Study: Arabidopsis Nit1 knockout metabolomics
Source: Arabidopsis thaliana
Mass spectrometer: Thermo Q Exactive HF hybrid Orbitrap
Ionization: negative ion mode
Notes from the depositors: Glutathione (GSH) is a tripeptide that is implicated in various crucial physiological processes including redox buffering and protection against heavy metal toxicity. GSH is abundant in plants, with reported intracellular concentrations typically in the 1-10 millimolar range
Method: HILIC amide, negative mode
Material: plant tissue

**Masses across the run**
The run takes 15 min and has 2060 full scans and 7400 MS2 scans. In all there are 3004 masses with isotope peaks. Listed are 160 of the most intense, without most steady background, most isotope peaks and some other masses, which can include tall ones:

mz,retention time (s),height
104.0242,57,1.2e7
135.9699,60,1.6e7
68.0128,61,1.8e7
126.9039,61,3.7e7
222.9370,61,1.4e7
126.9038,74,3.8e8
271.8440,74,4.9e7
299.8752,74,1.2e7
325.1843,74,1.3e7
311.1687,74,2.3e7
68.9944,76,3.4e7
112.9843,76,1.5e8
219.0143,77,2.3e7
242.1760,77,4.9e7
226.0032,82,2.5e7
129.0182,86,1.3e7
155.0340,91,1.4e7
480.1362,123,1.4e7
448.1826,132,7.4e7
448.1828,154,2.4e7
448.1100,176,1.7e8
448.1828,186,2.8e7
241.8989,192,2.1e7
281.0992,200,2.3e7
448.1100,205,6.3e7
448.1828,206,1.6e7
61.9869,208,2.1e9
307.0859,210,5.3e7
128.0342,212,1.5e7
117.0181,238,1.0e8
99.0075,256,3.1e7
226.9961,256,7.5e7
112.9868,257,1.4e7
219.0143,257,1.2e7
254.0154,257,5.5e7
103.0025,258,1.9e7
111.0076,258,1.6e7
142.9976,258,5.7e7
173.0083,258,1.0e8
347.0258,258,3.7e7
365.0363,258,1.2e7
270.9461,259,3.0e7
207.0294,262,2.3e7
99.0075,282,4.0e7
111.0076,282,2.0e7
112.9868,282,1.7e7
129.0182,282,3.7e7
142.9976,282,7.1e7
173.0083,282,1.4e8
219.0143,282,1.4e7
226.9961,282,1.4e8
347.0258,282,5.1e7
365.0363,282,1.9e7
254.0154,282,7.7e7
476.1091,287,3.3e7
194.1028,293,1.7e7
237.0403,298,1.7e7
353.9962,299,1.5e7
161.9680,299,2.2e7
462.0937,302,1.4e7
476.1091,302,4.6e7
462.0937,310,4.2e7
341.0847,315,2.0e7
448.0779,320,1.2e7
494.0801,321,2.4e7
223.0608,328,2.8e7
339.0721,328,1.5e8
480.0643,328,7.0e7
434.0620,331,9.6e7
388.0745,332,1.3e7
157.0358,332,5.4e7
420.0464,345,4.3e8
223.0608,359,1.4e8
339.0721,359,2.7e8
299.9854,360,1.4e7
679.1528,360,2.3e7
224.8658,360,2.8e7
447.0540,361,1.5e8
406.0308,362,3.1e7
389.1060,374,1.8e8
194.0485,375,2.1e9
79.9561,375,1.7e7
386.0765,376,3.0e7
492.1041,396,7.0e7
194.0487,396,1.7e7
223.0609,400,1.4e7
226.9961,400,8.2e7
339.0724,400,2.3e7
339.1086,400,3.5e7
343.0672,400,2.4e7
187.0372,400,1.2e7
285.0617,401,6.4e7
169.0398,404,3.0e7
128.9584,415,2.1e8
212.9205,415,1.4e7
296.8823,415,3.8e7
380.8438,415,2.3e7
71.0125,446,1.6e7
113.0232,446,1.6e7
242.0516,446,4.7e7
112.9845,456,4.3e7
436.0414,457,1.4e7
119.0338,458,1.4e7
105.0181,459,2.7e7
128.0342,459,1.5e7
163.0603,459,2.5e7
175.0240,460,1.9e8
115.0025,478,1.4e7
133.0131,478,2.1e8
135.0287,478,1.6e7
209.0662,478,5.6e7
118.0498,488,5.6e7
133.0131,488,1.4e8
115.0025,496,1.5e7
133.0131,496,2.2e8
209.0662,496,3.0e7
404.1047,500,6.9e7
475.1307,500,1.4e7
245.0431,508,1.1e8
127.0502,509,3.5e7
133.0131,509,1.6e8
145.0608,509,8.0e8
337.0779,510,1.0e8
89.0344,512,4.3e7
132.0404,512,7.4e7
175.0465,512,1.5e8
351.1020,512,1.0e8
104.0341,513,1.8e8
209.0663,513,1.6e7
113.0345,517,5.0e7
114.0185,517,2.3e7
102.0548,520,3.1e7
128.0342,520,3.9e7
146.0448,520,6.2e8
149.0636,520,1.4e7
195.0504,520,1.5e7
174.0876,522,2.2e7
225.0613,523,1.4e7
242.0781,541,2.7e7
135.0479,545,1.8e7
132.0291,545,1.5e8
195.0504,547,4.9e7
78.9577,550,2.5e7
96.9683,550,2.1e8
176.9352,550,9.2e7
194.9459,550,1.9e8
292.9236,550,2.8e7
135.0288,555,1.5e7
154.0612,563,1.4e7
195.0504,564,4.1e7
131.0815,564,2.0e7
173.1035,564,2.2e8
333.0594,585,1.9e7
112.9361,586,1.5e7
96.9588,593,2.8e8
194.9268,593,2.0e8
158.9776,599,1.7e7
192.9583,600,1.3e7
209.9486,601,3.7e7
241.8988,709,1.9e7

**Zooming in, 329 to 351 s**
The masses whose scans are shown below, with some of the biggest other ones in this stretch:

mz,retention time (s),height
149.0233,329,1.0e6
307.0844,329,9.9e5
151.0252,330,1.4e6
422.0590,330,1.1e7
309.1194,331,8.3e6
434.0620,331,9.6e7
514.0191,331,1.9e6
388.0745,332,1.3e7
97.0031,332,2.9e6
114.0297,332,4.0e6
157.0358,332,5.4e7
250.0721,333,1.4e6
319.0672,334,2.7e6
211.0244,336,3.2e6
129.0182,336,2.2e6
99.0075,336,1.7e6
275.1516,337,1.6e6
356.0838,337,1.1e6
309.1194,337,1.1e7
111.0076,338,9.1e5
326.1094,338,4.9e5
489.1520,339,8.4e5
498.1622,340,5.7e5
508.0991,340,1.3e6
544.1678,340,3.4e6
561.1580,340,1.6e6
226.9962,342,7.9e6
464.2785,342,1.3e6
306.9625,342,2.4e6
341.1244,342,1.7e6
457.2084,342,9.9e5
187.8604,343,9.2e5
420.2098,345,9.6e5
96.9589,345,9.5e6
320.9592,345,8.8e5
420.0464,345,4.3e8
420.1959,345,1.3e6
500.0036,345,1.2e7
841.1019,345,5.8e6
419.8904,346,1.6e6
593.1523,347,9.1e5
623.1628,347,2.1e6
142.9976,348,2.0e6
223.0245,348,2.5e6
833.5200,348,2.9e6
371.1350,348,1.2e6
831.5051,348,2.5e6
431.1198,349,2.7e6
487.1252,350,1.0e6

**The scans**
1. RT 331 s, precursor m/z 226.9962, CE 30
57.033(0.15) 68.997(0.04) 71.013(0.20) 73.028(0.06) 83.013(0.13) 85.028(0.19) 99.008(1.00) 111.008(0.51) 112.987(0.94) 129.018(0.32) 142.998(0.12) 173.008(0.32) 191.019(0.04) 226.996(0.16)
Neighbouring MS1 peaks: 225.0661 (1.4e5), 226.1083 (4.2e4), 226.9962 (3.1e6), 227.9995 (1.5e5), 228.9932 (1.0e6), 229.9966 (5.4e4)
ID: Ion C6H8ClO7-, likely [M-H]- of C6H9ClO7; structure open.
Assigned peaks: m/z 57.033 C3H5O-; m/z 68.997 C3HO2-; m/z 71.013 C3H3O2-; m/z 73.028 C3H5O2-; m/z 83.013 C4H3O2-; m/z 85.028 C4H5O2-; m/z 99.008 C4H3O3-; m/z 111.008 C5H3O3-; m/z 112.987 C4HO4-; m/z 129.018 C5H5O4-; m/z 142.998 C5H3O5-; m/z 173.008 C6H5O6-; m/z 191.019 C6H7O7-; m/z 226.996 C6H8ClO7- precursor
Possible structures (probability): O=C1OC(C(O)CO)C2(O)OC12O as [M+Cl]-: 0.08; 5-[(1S)-1,2-dihydroxyethyl]-4-hydroperoxyoxolane-2,3-dione, O=C1OC(C(O)CO)C(OO)C1=O as [M+Cl]-: 0.07; 5-[(1S)-1,2-dihydroxyethyl]-3,3-dihydroxyoxolane-2,4-dione, O=C1OC(C(O)CO)C(=O)C1(O)O as [M+Cl]-: 0.06; O=C(O)C(O)C(O)C(Cl)C(O)C(=O)O as [M-H]- (in silico): 0.04; none of these: 0.75

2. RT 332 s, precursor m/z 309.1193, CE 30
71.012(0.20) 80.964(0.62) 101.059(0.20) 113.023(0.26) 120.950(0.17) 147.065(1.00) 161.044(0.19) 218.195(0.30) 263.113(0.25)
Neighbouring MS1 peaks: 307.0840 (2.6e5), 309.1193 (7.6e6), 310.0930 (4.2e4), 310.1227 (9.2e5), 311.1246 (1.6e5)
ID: Ion formula C12H21O9-; adduct and structure open. A better scan would help confirm this.
Assigned peaks: m/z 71.012 C3H3O2-; m/z 101.059 C5H9O2-; m/z 113.023 C5H5O3-; m/z 147.065 C6H11O4-; m/z 161.044 C6H9O5-; m/z 263.113 C11H19O7-

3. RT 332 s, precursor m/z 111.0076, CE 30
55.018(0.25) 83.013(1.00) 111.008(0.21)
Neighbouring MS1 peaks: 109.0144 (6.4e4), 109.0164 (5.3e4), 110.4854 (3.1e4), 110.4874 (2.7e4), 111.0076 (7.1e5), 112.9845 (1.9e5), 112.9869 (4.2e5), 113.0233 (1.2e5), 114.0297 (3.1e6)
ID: Ion C5H3O3-, likely [M-H]- of C5H4O3; structure open. A better scan would help confirm this.
Assigned peaks: m/z 55.018 C3H3O-; m/z 83.013 C4H3O2-; m/z 111.008 C5H3O3- precursor

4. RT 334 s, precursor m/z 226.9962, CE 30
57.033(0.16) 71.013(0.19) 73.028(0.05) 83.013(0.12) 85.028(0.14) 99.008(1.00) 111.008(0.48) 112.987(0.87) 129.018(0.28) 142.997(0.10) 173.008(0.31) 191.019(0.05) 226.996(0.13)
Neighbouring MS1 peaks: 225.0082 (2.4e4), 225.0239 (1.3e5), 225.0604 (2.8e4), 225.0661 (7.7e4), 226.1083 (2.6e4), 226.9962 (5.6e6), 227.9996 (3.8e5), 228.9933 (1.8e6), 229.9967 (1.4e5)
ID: Ion C6H8ClO7-, likely [M-H]- of C6H9ClO7; structure open.
Assigned peaks: m/z 57.033 C3H5O-; m/z 71.013 C3H3O2-; m/z 73.028 C3H5O2-; m/z 83.013 C4H3O2-; m/z 85.028 C4H5O2-; m/z 99.008 C4H3O3-; m/z 111.008 C5H3O3-; m/z 112.987 C4HO4-; m/z 129.018 C5H5O4-; m/z 142.997 C5H3O5-; m/z 173.008 C6H5O6-; m/z 191.019 C6H7O7-; m/z 226.996 C6H8ClO7- precursor
Possible structures (probability): O=C1OC(C(O)CO)C2(O)OC12O as [M+Cl]-: 0.08; 5-[(1S)-1,2-dihydroxyethyl]-4-hydroperoxyoxolane-2,3-dione, O=C1OC(C(O)CO)C(OO)C1=O as [M+Cl]-: 0.07; 5-[(1S)-1,2-dihydroxyethyl]-3,3-dihydroxyoxolane-2,4-dione, O=C1OC(C(O)CO)C(=O)C1(O)O as [M+Cl]-: 0.06; O=C(O)C(O)C(O)C(Cl)C(O)C(=O)O as [M-H]- (in silico): 0.04; none of these: 0.75

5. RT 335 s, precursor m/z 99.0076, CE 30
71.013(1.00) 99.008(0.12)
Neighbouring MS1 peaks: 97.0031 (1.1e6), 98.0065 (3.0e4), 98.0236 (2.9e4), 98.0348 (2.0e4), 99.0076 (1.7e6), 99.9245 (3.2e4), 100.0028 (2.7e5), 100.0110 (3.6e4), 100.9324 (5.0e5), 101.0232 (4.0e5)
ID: Ion formula C4H3O3-; adduct and structure open. A better scan would help confirm this.
Assigned peaks: m/z 71.013 C3H3O2-; m/z 99.008 C4H3O3- precursor

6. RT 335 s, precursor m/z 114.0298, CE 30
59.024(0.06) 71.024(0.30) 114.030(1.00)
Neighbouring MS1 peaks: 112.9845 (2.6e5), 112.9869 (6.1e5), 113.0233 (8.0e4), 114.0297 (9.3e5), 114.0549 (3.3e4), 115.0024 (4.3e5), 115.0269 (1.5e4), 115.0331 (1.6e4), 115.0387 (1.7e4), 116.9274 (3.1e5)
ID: Ion C3H4N3O2-, likely [M-H]- of C3H5N3O2; structure open. A better scan would help confirm this.
Assigned peaks: m/z 71.024 C2H3N2O-; m/z 114.030 C3H4N3O2- precursor
Possible structures for C3H5N3O2 [M-H]- (probability): 1-Aminohydantoin, NN1CC(=O)NC1=O: 0.26; none of these: 0.74

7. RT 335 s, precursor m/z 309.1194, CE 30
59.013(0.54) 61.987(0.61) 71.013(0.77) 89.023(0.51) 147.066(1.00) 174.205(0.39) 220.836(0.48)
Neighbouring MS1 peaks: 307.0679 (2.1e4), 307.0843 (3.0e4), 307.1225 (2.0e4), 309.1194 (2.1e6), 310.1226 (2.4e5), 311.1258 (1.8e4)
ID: Tentative composition C12H21O9-. A better scan would help confirm this.
Assigned peaks: m/z 59.013 C2H3O2-; m/z 71.013 C3H3O2-; m/z 89.023 C3H5O3-; m/z 147.066 C6H11O4-

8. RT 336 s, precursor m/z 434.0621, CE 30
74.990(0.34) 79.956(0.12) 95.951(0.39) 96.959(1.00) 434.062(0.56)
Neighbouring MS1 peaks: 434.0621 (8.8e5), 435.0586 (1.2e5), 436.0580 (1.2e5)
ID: [M-H]- of C13H25NO9S3; best candidate, uncertain: 5-Methylthio-n-pentyl glucosinolate, CSCCCCCC(=NOS(=O)(=O)O)SC1OC(CO)C(O)C(O)C1O. Likely class: Organooxygen compounds.
Assigned peaks: m/z 74.990 C2H3OS-; m/z 96.959 HO4S-; m/z 434.062 C13H24NO9S3- precursor
Possible structures for C13H25NO9S3 [M-H]- (probability): 5-Methylthio-n-pentyl glucosinolate, CSCCCCCC(=NOS(=O)(=O)O)SC1OC(CO)C(O)C(O)C1O: 0.68; none of these: 0.32

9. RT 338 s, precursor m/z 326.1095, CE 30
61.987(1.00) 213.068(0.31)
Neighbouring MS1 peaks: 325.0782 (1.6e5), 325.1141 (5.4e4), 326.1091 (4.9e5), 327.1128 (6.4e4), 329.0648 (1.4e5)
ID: Unassigned.

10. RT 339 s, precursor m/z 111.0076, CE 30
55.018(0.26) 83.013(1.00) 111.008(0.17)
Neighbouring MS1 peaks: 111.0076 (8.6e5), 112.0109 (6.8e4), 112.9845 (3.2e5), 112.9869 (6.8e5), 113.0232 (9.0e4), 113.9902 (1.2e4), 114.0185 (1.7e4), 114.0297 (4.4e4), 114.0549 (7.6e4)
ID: Ion C5H3O3-, likely [M-H]- of C5H4O3; structure open.
Assigned peaks: m/z 55.018 C3H3O-; m/z 83.013 C4H3O2-; m/z 111.008 C5H3O3- precursor
Possible structures for C5H4O3 [M-H]- (probability): 3-hydroxy-2H-pyran-2-one, O=c1occcc1O: 0.17; 3-Hydroxy-4H-pyran-4-one, O=c1ccocc1O: 0.04; none of these: 0.79

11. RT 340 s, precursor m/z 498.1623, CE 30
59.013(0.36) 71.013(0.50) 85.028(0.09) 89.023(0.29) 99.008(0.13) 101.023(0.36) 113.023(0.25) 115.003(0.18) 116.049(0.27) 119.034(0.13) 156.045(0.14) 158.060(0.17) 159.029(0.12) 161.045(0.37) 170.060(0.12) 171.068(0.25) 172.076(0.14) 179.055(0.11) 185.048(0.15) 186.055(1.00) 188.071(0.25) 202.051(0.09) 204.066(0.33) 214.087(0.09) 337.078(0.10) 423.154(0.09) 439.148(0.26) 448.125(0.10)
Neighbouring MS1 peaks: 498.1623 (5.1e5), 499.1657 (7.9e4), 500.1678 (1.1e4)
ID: Ion C22H28NO12-, likely [M-H]- of C22H29NO12; structure open.
Assigned peaks: m/z 59.013 C2H3O2-; m/z 71.013 C3H3O2-; m/z 85.028 C4H5O2-; m/z 89.023 C3H5O3-; m/z 99.008 C4H3O3-; m/z 101.023 C4H5O3-; m/z 113.023 C5H5O3-; m/z 115.003 C4H3O4-; m/z 116.049 C8H6N-; m/z 119.034 C4H7O4-; m/z 156.045 C10H6NO-; m/z 158.060 C10H8NO-; m/z 159.029 C6H7O5-; m/z 161.045 C6H9O5-; m/z 170.060 C11H8NO-; m/z 172.076 C11H10NO-; m/z 179.055 C6H11O6-; m/z 186.055 C11H8NO2-; m/z 188.071 C11H10NO2-; m/z 202.051 C11H8NO3-; m/z 204.066 C11H10NO3-; m/z 214.087 C13H12NO2-; m/z 448.125 C21H22NO10-
Possible structures for C22H29NO12 [M-H]- (probability): COn1cc(CC2(O)C(=O)OC(C(CO)OC3OC(CO)C(O)C(O)C3O)C2O)c2ccccc21: 0.14; O=C1OC(C(OC2OC(CO)C(O)C(O)C2O)C(O)CO)C(O)C1(O)Cc1c[nH]c2ccccc12 (in silico): 0.04; none of these: 0.82

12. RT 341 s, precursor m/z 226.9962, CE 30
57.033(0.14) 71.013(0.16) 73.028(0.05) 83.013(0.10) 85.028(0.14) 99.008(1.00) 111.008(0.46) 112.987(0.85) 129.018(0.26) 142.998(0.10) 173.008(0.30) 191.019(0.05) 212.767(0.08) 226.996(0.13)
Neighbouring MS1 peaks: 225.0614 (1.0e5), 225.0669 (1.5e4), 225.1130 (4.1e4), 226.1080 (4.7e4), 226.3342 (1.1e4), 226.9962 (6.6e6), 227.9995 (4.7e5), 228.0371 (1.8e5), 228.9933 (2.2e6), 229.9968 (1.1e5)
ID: Ion C6H8ClO7-, likely [M-H]- of C6H9ClO7; structure open.
Assigned peaks: m/z 57.033 C3H5O-; m/z 71.013 C3H3O2-; m/z 73.028 C3H5O2-; m/z 83.013 C4H3O2-; m/z 85.028 C4H5O2-; m/z 99.008 C4H3O3-; m/z 111.008 C5H3O3-; m/z 112.987 C4HO4-; m/z 129.018 C5H5O4-; m/z 142.998 C5H3O5-; m/z 173.008 C6H5O6-; m/z 191.019 C6H7O7-; m/z 226.996 C6H8ClO7- precursor
Possible structures (probability): O=C1OC(C(O)CO)C2(O)OC12O as [M+Cl]-: 0.08; 5-[(1S)-1,2-dihydroxyethyl]-4-hydroperoxyoxolane-2,3-dione, O=C1OC(C(O)CO)C(OO)C1=O as [M+Cl]-: 0.07; 5-[(1S)-1,2-dihydroxyethyl]-3,3-dihydroxyoxolane-2,4-dione, O=C1OC(C(O)CO)C(=O)C1(O)O as [M+Cl]-: 0.06; O=C(O)C(O)C(O)C(Cl)C(O)C(=O)O as [M-H]- (in silico): 0.04; none of these: 0.75

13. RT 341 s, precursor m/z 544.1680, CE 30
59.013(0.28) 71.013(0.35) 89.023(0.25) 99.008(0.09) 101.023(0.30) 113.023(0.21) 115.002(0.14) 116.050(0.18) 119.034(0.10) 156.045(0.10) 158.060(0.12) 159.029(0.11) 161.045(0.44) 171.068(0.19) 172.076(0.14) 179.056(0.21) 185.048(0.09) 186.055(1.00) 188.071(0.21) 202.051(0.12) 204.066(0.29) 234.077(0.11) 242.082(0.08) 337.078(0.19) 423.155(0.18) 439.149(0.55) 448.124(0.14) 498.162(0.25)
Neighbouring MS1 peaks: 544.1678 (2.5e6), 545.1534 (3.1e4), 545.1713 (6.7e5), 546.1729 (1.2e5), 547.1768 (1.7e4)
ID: Comes out with scan 11, and together they fit one molecule, C22H29NO12, as [M-H]- there and [M+HCOO]- here. That would make the ion C23H30NO14-.
Assigned peaks: m/z 59.013 C2H3O2-; m/z 71.013 C3H3O2-; m/z 89.023 C3H5O3-; m/z 99.008 C4H3O3-; m/z 101.023 C4H5O3-; m/z 113.023 C5H5O3-; m/z 115.002 C4H3O4-; m/z 116.050 C8H6N-; m/z 119.034 C4H7O4-; m/z 156.045 C10H6NO-; m/z 158.060 C10H8NO-; m/z 159.029 C6H7O5-; m/z 161.045 C6H9O5-; m/z 172.076 C11H10NO-; m/z 179.056 C6H11O6-; m/z 186.055 C11H8NO2-; m/z 188.071 C11H10NO2-; m/z 204.066 C11H10NO3-; m/z 234.077 C12H12NO4-; m/z 242.082 C14H12NO3-; m/z 448.124 C21H22NO10-; m/z 498.162 C22H28NO12-

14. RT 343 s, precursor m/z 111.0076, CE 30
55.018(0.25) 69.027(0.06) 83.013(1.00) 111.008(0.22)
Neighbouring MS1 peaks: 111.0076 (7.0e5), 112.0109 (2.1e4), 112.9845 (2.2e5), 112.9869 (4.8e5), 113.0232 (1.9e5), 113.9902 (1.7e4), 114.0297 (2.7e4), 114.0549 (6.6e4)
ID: Ion C5H3O3-, likely [M-H]- of C5H4O3; structure open. A better scan would help confirm this.
Assigned peaks: m/z 55.018 C3H3O-; m/z 83.013 C4H3O2-; m/z 111.008 C5H3O3- precursor

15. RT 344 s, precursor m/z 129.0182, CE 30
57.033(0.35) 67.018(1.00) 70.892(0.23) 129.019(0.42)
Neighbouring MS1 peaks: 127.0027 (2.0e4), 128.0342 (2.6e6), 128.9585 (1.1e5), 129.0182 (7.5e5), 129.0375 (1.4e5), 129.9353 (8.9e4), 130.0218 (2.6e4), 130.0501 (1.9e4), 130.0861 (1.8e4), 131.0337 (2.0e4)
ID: Tentative composition C5H5O4-.
Assigned peaks: m/z 57.033 C3H5O-; m/z 67.018 C4H3O-; m/z 129.019 C5H5O4- precursor

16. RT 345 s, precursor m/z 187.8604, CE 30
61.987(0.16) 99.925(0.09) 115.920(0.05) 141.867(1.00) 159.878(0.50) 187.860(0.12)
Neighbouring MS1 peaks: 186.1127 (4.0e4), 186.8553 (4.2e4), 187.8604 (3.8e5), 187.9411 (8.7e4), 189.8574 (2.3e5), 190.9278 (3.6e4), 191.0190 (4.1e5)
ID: Reads as inorganic or metal-containing ion.

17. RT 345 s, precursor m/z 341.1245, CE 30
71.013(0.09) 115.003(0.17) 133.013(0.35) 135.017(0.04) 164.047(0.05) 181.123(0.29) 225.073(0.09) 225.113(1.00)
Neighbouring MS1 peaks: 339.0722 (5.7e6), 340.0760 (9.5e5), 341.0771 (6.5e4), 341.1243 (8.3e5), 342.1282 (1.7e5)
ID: Ion C16H21O8-, likely [M-H]- of C16H22O8; structure open.
Assigned peaks: m/z 71.013 C3H3O2-; m/z 115.003 C4H3O4-; m/z 133.013 C4H5O5-; m/z 181.123 C11H17O2-; m/z 225.073 C11H13O5-; m/z 225.113 C12H17O4-

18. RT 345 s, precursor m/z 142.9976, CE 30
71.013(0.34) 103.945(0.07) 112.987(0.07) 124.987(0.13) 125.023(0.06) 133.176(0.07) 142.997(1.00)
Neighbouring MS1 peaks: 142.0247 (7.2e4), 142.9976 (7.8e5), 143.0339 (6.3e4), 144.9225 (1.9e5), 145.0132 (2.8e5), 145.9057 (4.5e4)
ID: Tentative composition C5H3O5-. A better scan would help confirm this.
Assigned peaks: m/z 71.013 C3H3O2-; m/z 112.987 C4HO4-; m/z 142.997 C5H3O5- precursor

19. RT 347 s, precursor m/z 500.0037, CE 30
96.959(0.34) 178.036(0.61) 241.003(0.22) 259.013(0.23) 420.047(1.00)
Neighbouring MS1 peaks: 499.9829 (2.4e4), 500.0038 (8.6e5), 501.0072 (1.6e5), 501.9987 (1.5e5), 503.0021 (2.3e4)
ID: Candidate ion formulas, none certain: C18H15NO12PS-, score 0.35. Losses from the precursor: SO3 to 420.047.

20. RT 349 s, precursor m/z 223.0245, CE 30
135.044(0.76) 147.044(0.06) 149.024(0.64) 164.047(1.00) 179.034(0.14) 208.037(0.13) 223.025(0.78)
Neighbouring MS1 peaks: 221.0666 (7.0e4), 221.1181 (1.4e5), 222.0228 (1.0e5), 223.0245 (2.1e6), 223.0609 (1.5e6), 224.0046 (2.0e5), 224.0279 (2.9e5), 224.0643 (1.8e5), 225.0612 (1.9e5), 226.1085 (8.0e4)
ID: Ion C10H7O6-, likely [M-H]- of C10H8O6; structure open.
Assigned peaks: m/z 135.044 C8H7O2-; m/z 149.024 C8H5O3-; m/z 179.034 C9H7O4-; m/z 223.025 C10H7O6- precursor

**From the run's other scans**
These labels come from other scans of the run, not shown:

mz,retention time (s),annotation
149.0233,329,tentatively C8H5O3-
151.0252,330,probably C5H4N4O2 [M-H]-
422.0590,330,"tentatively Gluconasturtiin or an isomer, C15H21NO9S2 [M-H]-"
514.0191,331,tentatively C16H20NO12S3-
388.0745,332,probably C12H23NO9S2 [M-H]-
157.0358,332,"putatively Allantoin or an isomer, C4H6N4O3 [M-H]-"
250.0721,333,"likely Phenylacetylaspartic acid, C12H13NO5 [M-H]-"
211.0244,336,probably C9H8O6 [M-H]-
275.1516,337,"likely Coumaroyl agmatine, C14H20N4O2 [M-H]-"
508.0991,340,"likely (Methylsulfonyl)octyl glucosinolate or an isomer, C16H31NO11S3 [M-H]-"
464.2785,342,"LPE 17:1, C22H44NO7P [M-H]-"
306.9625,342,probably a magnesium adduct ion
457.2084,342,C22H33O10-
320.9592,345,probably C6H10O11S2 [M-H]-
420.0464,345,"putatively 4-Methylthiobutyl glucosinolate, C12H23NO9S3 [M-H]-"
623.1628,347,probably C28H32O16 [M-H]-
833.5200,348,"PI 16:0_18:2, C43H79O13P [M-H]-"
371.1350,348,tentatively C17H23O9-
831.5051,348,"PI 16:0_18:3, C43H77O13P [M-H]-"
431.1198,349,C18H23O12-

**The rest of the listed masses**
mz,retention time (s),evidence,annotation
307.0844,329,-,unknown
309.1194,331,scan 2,probably C12H21O9-
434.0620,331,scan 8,"tentatively 5-Methylthio-n-pentyl glucosinolate, C13H25NO9S3 [M-H]-"
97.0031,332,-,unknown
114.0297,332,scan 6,probably C3H5N3O2 [M-H]-
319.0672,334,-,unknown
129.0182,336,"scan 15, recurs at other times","tentatively C5H5O4- (perhaps background, or a peak's tail)"
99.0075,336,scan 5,probably C4H3O3-
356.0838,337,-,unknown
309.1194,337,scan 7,tentatively C12H21O9-
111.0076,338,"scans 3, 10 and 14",probably C5H4O3 [M-H]-
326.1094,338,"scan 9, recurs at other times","unknown (perhaps background, or a peak's tail)"
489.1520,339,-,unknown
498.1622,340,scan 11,probably C22H29NO12 [M-H]-
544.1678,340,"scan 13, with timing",probably [M+HCOO]- of the molecule that gives 498.1622 (C22H29NO12)
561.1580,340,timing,probably [M+NO3]- of the molecule that gives 498.1622 (C22H29NO12)
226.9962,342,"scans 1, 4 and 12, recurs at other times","probably C6H9ClO7 [M-H]- (perhaps background, or a peak's tail)"
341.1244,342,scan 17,probably C16H22O8 [M-H]-
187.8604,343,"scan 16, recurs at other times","probably an inorganic or metal-containing ion (perhaps background, or a peak's tail)"
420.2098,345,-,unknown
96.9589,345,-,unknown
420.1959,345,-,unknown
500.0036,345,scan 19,unknown
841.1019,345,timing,probably [2M-H]- of the molecule that gives 420.0464 (putatively 4-Methylthiobutyl glucosinolate)
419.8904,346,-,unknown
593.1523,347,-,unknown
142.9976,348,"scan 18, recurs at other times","tentatively C5H3O5- (perhaps background, or a peak's tail)"
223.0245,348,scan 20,probably C10H8O6 [M-H]-
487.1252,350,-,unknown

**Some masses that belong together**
- At 340 s, 3 masses probably come from one molecule, C22H29NO12: 498.1622 [M-H]-, 544.1678 [M+HCOO]- and 561.1580 [M+NO3]-.
- At 345 s, 2 masses probably come from one molecule, putatively 4-Methylthiobutyl glucosinolate (C12H23NO9S3): 420.0464 [M-H]- and 841.1019 [2M-H]-.